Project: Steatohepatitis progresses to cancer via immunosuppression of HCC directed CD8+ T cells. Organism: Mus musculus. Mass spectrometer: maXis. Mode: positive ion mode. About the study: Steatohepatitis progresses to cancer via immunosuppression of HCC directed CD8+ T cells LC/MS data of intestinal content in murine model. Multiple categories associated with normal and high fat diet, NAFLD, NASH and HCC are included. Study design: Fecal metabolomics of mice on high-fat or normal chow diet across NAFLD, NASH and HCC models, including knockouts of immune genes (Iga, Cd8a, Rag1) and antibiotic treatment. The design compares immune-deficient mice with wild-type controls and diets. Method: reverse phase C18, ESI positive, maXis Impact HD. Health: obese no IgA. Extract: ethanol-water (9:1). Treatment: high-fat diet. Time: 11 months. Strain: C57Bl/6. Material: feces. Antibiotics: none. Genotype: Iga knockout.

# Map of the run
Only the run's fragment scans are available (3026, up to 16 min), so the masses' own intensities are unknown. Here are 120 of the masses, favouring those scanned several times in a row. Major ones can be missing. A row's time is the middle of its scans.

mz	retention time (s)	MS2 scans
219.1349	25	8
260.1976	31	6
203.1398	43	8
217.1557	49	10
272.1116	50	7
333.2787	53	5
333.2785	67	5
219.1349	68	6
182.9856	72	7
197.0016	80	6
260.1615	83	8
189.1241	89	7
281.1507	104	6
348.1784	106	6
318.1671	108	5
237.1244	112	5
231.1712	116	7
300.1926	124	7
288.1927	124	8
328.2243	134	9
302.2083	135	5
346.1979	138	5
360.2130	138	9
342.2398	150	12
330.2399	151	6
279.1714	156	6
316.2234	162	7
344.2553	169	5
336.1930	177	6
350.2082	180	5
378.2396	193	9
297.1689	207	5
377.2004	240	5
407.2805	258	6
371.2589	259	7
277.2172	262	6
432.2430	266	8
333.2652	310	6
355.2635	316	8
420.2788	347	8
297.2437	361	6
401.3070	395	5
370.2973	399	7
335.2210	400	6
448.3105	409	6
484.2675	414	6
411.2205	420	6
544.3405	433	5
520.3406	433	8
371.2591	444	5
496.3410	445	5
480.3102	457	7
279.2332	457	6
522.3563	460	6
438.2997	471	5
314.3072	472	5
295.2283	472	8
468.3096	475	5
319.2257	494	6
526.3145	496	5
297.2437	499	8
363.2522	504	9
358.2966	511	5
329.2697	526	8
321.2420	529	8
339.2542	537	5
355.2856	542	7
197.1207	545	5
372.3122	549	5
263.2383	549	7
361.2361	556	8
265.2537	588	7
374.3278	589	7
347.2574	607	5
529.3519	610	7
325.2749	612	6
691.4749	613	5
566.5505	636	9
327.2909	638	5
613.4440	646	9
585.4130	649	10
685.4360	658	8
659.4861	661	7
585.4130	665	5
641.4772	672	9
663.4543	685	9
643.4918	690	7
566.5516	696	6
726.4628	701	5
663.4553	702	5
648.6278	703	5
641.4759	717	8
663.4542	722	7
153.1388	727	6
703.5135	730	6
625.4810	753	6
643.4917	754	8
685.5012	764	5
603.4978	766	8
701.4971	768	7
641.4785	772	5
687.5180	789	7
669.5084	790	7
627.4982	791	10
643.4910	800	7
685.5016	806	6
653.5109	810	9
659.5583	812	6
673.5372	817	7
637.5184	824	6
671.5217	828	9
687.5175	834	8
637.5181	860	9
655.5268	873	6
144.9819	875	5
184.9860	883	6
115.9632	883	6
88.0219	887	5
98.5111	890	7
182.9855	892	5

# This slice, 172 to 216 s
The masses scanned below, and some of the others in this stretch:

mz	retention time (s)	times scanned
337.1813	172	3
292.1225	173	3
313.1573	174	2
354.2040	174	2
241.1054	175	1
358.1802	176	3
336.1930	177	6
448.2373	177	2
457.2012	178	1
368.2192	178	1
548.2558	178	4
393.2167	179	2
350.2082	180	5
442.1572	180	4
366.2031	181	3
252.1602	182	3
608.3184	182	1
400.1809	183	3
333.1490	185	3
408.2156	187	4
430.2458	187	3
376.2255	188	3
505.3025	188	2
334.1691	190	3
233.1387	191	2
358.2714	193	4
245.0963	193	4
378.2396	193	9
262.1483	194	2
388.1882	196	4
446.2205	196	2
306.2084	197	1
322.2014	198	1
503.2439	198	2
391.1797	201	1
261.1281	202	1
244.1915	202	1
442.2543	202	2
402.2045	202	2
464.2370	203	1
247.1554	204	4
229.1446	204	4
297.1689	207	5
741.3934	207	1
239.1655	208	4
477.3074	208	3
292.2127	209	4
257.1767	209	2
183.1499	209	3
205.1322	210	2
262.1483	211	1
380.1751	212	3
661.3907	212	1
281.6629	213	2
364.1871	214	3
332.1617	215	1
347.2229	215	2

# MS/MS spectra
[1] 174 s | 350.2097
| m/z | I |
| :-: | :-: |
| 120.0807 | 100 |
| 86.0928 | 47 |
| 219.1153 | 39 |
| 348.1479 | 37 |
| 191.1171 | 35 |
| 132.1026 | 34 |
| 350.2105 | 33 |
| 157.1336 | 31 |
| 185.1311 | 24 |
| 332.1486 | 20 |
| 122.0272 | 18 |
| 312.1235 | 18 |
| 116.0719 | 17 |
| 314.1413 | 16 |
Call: Composition C18H28N3O4+; not identified further. A better scan would help confirm this.

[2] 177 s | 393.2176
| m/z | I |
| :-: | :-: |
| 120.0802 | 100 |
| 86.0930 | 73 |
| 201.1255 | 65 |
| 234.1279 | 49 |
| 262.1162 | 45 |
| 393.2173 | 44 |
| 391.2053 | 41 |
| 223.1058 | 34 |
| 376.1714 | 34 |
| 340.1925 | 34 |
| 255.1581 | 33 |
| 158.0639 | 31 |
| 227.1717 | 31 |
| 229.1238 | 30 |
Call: By mass alone: 120.0802 C8H10N+. Often a marker: 120.0802 (phenylalanine immonium); isomers are possible.

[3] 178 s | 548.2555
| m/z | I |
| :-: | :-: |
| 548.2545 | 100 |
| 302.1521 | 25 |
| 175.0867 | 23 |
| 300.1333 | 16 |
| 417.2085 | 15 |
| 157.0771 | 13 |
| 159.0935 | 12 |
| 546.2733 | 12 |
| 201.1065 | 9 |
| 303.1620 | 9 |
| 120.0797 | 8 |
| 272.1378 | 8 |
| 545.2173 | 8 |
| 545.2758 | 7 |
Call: Unknown.

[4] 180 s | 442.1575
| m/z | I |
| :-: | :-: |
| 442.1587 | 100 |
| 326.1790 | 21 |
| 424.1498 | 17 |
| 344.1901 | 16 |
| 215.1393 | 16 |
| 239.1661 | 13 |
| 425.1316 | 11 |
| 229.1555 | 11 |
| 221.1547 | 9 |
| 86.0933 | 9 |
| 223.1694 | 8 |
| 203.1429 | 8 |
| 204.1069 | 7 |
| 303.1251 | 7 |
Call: Precursor loses NH3 to 425.1316.

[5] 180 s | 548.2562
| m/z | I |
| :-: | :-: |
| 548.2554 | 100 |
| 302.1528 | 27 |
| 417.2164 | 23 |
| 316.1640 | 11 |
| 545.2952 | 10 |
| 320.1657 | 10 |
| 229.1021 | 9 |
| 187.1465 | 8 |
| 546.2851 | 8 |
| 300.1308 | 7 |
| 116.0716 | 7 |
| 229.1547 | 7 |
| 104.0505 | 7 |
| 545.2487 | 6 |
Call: By mass alone: 116.0716 C5H10NO2+, 104.0505 C7H6N+.

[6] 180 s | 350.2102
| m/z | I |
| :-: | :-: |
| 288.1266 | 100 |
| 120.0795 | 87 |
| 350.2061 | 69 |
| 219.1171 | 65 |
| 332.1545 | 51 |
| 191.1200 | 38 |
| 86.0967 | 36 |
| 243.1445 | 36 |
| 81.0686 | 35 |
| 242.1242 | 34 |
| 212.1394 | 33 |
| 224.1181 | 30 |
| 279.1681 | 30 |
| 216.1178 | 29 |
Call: Tentative composition C18H28N3O4+. A better scan would help confirm this.

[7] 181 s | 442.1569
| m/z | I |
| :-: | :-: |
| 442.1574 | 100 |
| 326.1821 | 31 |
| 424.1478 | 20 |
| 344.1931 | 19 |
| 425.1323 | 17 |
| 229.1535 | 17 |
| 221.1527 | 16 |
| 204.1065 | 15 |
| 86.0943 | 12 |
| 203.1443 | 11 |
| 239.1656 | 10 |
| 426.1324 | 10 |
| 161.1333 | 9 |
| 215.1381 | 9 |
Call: Level 4: C21H29N3O3S | [M+K]+.
Peaks: 442.1574 C21H29KN3O3S+ (precursor); 425.1323 C21H26KN2O3S+; 424.1478 C21H27KN3O2S+; 344.1931 C20H28N2OS+•; 326.1821 C20H26N2S+•; 239.1656 C14H23O3+; 229.1535 C11H21N2O3+; 221.1527 C14H21O2+; 215.1381 C10H19N2O3+; 204.1065 C9H18NO2S+; 203.1443 C14H19O+; 161.1333 C12H17+

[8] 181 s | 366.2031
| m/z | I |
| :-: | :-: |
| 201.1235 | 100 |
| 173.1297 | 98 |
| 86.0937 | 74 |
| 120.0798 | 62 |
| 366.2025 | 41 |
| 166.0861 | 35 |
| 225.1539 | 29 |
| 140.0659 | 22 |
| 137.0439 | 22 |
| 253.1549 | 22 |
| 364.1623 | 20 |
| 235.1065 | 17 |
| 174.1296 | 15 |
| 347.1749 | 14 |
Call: Composition C18H28N3O5+; not identified further. Confidence 0.90.
Structure candidates for C18H27N3O5 [M+H]+, most likely first: Leu-Ser-Phe, CC(C)CC(N)C(=O)NC(CO)C(=O)NC(Cc1ccccc1)C(=O)O (14%); Ser-Leu-Phe, CC(C)CC(NC(=O)C(N)CO)C(=O)NC(Cc1ccccc1)C(=O)O (14%); Ser-Ile-Phe, CCC(C)C(NC(=O)C(N)CO)C(=O)NC(Cc1ccccc1)C(=O)O (11%); CC(C)CC(NC(=O)C(O)CN)C(=O)NC(Cc1ccccc1)C(=O)O (6%); Ile-Ser-Phe, CCC(C)C(N)C(=O)NC(CO)C(=O)NC(Cc1ccccc1)C(=O)O (3%); other (52%)
Peaks: 366.2025 C18H28N3O5+ (precursor); 253.1549 C13H21N2O3+; 235.1065 C12H15N2O3+; 201.1235 C9H17N2O3+; 173.1297 C8H17N2O2+; 166.0861 C9H12NO2+; 137.0439 C4H9O5+; 120.0798 C8H10N+

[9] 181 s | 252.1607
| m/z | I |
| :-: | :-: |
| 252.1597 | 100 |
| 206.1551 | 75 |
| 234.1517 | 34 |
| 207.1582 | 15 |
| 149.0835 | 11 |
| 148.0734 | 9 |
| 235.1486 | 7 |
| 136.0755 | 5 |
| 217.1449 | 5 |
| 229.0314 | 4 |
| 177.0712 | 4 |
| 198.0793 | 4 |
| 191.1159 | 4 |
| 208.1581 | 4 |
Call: Tentative composition C14H22NO3+. A better scan would help confirm this. Confidence 0.78.
Peaks: 252.1597 C14H22NO3+ (precursor); 206.1551 C13H20NO+; 149.0835 C9H11NO+•; 136.0755 C8H10NO+

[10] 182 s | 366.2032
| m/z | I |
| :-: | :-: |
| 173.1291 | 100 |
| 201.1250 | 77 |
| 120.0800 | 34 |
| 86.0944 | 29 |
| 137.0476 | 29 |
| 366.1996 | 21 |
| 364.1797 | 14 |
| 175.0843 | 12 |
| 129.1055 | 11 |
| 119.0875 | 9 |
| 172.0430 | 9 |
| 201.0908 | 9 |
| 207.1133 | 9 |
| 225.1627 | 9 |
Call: Likely formula C18H27N3O5 ([M+H]+, ion C18H28N3O5+). Confidence 0.81.
Structure candidates for C18H27N3O5 [M+H]+, most likely first: Ser-Leu-Phe, CC(C)CC(NC(=O)C(N)CO)C(=O)NC(Cc1ccccc1)C(=O)O (14%); Ser-Ile-Phe, CCC(C)C(NC(=O)C(N)CO)C(=O)NC(Cc1ccccc1)C(=O)O (13%); Leu-Ser-Phe, CC(C)CC(N)C(=O)NC(CO)C(=O)NC(Cc1ccccc1)C(=O)O (13%); Thr-Val-Phe, CC(C)C(NC(=O)C(N)C(C)O)C(=O)NC(Cc1ccccc1)C(=O)O (5%); CC(C)CC(NC(=O)C(O)CN)C(=O)NC(Cc1ccccc1)C(=O)O (4%); other (51%)
Peaks: 366.1996 C18H28N3O5+ (precursor); 225.1627 C17H21+; 207.1133 C11H15N2O2+; 201.1250 C12H15N3+•; 201.0908 C13H13O2+; 173.1291 C8H17N2O2+; 137.0476 C7H7NO2+•; 120.0800 C8H10N+

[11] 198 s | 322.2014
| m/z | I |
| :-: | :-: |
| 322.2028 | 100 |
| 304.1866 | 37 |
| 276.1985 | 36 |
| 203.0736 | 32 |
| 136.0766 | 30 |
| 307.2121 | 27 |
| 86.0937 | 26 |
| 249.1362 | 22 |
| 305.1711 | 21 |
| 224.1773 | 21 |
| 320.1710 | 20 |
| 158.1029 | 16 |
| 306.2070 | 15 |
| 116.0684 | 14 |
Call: Tentative composition C18H28NO4+. Some main peaks are unassigned, so the spectrum may be mixed.

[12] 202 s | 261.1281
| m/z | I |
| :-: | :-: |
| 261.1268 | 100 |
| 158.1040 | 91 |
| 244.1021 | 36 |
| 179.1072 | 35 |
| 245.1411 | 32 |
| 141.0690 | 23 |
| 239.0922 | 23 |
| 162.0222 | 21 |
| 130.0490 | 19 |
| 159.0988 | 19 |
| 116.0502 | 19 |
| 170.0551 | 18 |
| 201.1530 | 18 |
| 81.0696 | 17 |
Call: Precursor loses NH3 to 244.1021. By mass alone: 170.0551 C6H8N3O3+, 81.0696 C6H9+.

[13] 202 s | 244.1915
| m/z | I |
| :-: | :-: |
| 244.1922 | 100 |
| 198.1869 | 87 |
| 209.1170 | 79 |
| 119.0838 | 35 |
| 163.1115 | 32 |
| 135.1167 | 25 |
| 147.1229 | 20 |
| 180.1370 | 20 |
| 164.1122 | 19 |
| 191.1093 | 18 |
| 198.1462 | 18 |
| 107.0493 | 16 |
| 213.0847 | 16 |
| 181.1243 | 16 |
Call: Composition C13H26NO3+; not identified further.

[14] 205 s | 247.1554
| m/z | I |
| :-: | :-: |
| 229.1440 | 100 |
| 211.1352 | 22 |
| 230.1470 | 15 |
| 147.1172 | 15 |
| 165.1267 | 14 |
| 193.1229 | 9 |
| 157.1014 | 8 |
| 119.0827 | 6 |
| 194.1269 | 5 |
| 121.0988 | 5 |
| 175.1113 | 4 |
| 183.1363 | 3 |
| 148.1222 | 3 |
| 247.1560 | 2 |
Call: Likely formula C12H22O5 ([M+H]+, ion C12H23O5+). Confidence 0.97.
Peaks: 247.1560 C12H23O5+ (precursor); 229.1440 C12H21O4+; 193.1229 C12H17O2+; 175.1113 C12H15O+; 165.1267 C11H17O+; 157.1014 C12H13+; 147.1172 C11H15+

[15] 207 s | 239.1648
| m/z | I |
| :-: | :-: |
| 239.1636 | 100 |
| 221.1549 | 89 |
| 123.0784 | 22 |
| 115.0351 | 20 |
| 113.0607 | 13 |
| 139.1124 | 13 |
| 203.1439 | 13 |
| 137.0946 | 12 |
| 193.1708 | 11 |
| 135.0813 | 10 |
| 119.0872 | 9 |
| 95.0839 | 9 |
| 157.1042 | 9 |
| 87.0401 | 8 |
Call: Composition C14H23O3+; not identified further. May be an in-source fragment. Confidence 0.98.
Peaks: 239.1636 C14H23O3+ (precursor); 221.1549 C14H21O2+; 203.1439 C14H19O+; 139.1124 C9H15O+; 135.0813 C9H11O+; 113.0607 C6H9O2+

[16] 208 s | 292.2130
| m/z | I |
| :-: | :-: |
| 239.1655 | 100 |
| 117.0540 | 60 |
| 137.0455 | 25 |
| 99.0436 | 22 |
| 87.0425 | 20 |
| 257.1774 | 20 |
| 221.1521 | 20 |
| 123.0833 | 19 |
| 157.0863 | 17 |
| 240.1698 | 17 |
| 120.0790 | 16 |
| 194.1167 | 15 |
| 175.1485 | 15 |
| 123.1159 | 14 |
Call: Composition C14H30NO5+; not identified further. Confidence 0.91.
Peaks: 239.1655 C14H23O3+; 221.1521 C14H21O2+; 194.1167 C11H16NO2+; 175.1485 C13H19+; 157.0863 C8H13O3+; 137.0455 C4H9O5+; 123.1159 C9H15+; 117.0540 C5H9O3+; 99.0436 C5H7O2+

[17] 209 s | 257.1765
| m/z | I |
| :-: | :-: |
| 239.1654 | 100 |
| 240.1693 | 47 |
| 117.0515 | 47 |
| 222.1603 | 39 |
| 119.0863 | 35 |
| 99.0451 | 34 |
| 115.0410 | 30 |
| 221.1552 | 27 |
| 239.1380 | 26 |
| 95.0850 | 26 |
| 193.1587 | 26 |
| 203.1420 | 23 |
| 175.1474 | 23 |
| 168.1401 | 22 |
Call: Precursor loses H2O to 239.1654, 2 H2O to 221.1552, CH2O2 + H2O to 193.1587. By mass alone: 99.0451 C5H7O2+, 95.0850 C7H11+.

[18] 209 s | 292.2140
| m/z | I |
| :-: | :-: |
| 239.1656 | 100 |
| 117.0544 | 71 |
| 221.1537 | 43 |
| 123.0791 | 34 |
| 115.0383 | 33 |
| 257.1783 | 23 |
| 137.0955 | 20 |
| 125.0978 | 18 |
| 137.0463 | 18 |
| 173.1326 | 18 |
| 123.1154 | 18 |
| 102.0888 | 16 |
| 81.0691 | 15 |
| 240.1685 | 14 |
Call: Tentatively the lipid FA 14:1;O3 (C14H26O5, [M+NH4]+). A better scan would help confirm this. Confidence 0.76.
Peaks: 239.1656 C14H23O3+; 221.1537 C14H21O2+; 173.1326 C13H17+; 137.0955 C9H13O+; 117.0544 C5H9O3+; 115.0383 C5H7O3+; 81.0691 C6H9+

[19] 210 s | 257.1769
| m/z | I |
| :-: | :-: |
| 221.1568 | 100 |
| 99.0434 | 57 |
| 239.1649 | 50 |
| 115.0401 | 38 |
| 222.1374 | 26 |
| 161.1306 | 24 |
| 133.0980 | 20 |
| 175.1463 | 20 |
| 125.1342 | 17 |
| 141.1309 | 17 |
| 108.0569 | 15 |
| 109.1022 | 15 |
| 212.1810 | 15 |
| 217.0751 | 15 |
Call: Comes out with scan 18, and together they fit one molecule, C14H26O5, as [M+NH4]+ there and [M+H-H2O]+ here. The ion is then C14H25O4+.

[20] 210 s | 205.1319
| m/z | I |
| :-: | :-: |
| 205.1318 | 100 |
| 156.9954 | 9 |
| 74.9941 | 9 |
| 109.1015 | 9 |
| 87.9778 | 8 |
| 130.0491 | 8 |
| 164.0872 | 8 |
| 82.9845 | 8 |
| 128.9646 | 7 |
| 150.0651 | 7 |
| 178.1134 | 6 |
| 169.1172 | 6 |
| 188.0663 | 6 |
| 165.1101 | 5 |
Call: Tentative composition C10H18N2NaO+. A better scan would help confirm this.

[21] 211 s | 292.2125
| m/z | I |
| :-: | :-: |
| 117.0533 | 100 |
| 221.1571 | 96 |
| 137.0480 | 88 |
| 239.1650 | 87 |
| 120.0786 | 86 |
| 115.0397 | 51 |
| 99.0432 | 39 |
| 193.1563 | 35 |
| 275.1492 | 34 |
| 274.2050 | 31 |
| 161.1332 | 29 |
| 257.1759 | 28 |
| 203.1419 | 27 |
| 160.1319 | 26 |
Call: Composition C14H30NO5+; not identified further.

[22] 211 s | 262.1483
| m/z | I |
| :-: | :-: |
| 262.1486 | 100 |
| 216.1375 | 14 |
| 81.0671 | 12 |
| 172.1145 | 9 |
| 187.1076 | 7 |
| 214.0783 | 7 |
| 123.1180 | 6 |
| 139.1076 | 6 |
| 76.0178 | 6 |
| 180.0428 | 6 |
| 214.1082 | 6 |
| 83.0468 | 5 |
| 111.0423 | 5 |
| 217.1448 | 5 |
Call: Unassigned.

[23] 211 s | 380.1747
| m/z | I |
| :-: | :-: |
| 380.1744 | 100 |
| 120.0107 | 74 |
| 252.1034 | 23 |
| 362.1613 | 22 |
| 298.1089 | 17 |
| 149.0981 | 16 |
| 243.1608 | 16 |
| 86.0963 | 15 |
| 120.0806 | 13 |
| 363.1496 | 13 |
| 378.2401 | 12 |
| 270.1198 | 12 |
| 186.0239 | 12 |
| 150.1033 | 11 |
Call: By mass alone: 120.0806 C8H10N+, 86.0963 C5H12N+. Often a marker: 120.0806 (phenylalanine immonium), 86.0963 (leucine or isoleucine immonium); isomers are possible.

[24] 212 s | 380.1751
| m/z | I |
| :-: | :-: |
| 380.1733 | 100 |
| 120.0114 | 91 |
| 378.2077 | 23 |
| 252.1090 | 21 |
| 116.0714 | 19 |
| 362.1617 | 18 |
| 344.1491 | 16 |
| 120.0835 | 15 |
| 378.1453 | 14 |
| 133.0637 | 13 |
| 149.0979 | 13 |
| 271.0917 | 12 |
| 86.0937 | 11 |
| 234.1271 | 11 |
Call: Candidate ion formulas, none certain: C16H30NO7S+ 0.54. Top candidate: [M+H]+ of C16H29NO7S. Under C16H30NO7S+: peaks explained: 362.1617 C16H28NO6S+, 252.1090 C9H18NO7+, 133.0637 C9H9O+, 120.0835 C5H14NS+, 120.0114 C3H6NO2S+, 116.0714 C5H10NO2+.

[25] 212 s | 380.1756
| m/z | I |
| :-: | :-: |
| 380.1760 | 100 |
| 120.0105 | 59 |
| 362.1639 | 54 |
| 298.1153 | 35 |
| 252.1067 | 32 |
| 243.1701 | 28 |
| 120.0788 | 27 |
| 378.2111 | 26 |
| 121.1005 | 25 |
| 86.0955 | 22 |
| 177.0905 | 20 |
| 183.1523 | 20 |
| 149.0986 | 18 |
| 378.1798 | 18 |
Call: Precursor loses H2O to 362.1639. By mass alone: 121.1005 C9H13+, 86.0955 C5H12N+. Often a marker: 86.0955 (leucine or isoleucine immonium); isomers are possible.

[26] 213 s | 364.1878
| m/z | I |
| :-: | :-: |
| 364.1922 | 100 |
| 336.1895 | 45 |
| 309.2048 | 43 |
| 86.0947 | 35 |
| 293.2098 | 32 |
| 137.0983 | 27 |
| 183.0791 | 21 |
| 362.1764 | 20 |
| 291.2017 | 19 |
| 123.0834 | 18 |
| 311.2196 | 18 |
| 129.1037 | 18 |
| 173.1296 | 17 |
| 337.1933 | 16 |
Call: Unknown.

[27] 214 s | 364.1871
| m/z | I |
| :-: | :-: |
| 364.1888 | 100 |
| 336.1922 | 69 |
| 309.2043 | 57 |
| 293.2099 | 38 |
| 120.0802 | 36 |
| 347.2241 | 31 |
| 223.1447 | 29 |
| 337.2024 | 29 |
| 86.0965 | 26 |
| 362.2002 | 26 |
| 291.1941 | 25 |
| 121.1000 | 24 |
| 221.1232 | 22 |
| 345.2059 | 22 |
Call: Composition C18H26N3O5+; not identified further. A better scan would help confirm this.

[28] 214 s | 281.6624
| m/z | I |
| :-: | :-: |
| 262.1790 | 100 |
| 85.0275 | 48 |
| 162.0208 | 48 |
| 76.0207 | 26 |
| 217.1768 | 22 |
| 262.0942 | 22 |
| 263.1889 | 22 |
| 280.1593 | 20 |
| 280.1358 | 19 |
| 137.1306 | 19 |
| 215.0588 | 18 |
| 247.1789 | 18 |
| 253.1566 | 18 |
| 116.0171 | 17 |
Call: Unknown.

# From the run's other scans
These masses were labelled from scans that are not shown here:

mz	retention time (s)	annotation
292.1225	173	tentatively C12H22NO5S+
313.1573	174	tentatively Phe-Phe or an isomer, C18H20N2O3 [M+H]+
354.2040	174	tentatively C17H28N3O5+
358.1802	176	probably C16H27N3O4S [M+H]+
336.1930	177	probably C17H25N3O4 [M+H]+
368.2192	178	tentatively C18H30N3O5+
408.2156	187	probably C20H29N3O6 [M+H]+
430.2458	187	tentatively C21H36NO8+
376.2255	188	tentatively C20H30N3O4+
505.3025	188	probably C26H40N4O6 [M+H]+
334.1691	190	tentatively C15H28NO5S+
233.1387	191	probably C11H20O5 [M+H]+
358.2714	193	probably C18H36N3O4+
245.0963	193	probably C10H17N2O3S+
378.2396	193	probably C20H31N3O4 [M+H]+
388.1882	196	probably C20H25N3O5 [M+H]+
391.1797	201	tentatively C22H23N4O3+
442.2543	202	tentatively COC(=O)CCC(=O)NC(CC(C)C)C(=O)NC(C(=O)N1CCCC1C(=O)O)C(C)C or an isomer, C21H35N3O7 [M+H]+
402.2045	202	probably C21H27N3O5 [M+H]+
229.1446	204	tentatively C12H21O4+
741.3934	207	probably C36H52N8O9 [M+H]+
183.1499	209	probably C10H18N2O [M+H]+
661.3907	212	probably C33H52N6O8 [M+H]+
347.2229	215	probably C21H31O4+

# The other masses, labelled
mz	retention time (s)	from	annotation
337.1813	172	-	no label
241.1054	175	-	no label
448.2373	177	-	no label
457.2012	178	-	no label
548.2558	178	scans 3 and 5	no label
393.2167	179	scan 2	no label
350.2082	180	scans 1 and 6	probably C18H28N3O4+
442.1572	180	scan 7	probably C21H29N3O3S [M+K]+
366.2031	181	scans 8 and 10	probably C18H27N3O5 [M+H]+
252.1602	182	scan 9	tentatively C14H22NO3+
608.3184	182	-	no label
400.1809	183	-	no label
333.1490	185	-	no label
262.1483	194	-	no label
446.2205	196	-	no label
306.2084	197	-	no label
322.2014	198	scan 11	tentatively C18H28NO4+ (the spectrum may be mixed)
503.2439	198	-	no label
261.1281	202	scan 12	no label
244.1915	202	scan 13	probably C13H26NO3+
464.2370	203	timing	probably [M+Na]+ of the molecule that gives 442.2543 (C21H35N3O7)
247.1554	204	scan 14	probably C12H22O5 [M+H]+
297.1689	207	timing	probably [M+Na]+ of the molecule that gives 292.2127 (tentatively FA 14:1;O3)
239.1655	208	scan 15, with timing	probably [M+H-2H2O]+ of the molecule that gives 292.2127 (tentatively FA 14:1;O3)
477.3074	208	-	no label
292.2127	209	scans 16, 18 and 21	tentatively FA 14:1;O3, C14H26O5 [M+NH4]+
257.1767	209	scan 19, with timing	probably [M+H-H2O]+ of the molecule that gives 292.2127 (tentatively FA 14:1;O3)
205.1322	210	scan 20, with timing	probably [M+Na]+ of the molecule that gives 183.1499 (C10H18N2O)
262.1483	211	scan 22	no label
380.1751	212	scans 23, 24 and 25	no label
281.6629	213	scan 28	no label
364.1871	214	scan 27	probably C18H26N3O5+
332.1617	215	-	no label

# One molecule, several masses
- At 202 s, 2 masses probably come from one molecule, tentatively COC(=O)CCC(=O)NC(CC(C)C)C(=O)NC(C(=O)N1CCCC1C(=O)O)C(C)C or an isomer (C21H35N3O7): 442.2543 [M+H]+ and 464.2370 [M+Na]+.
- At 209 s, 4 masses probably come from one molecule, tentatively FA 14:1;O3 (C14H26O5): 292.2127 [M+NH4]+, 297.1689 [M+Na]+, 257.1767 [M+H-H2O]+ and 239.1655 [M+H-2H2O]+.
- At 209 s, 2 masses probably come from one molecule, C10H18N2O: 183.1499 [M+H]+ and 205.1322 [M+Na]+.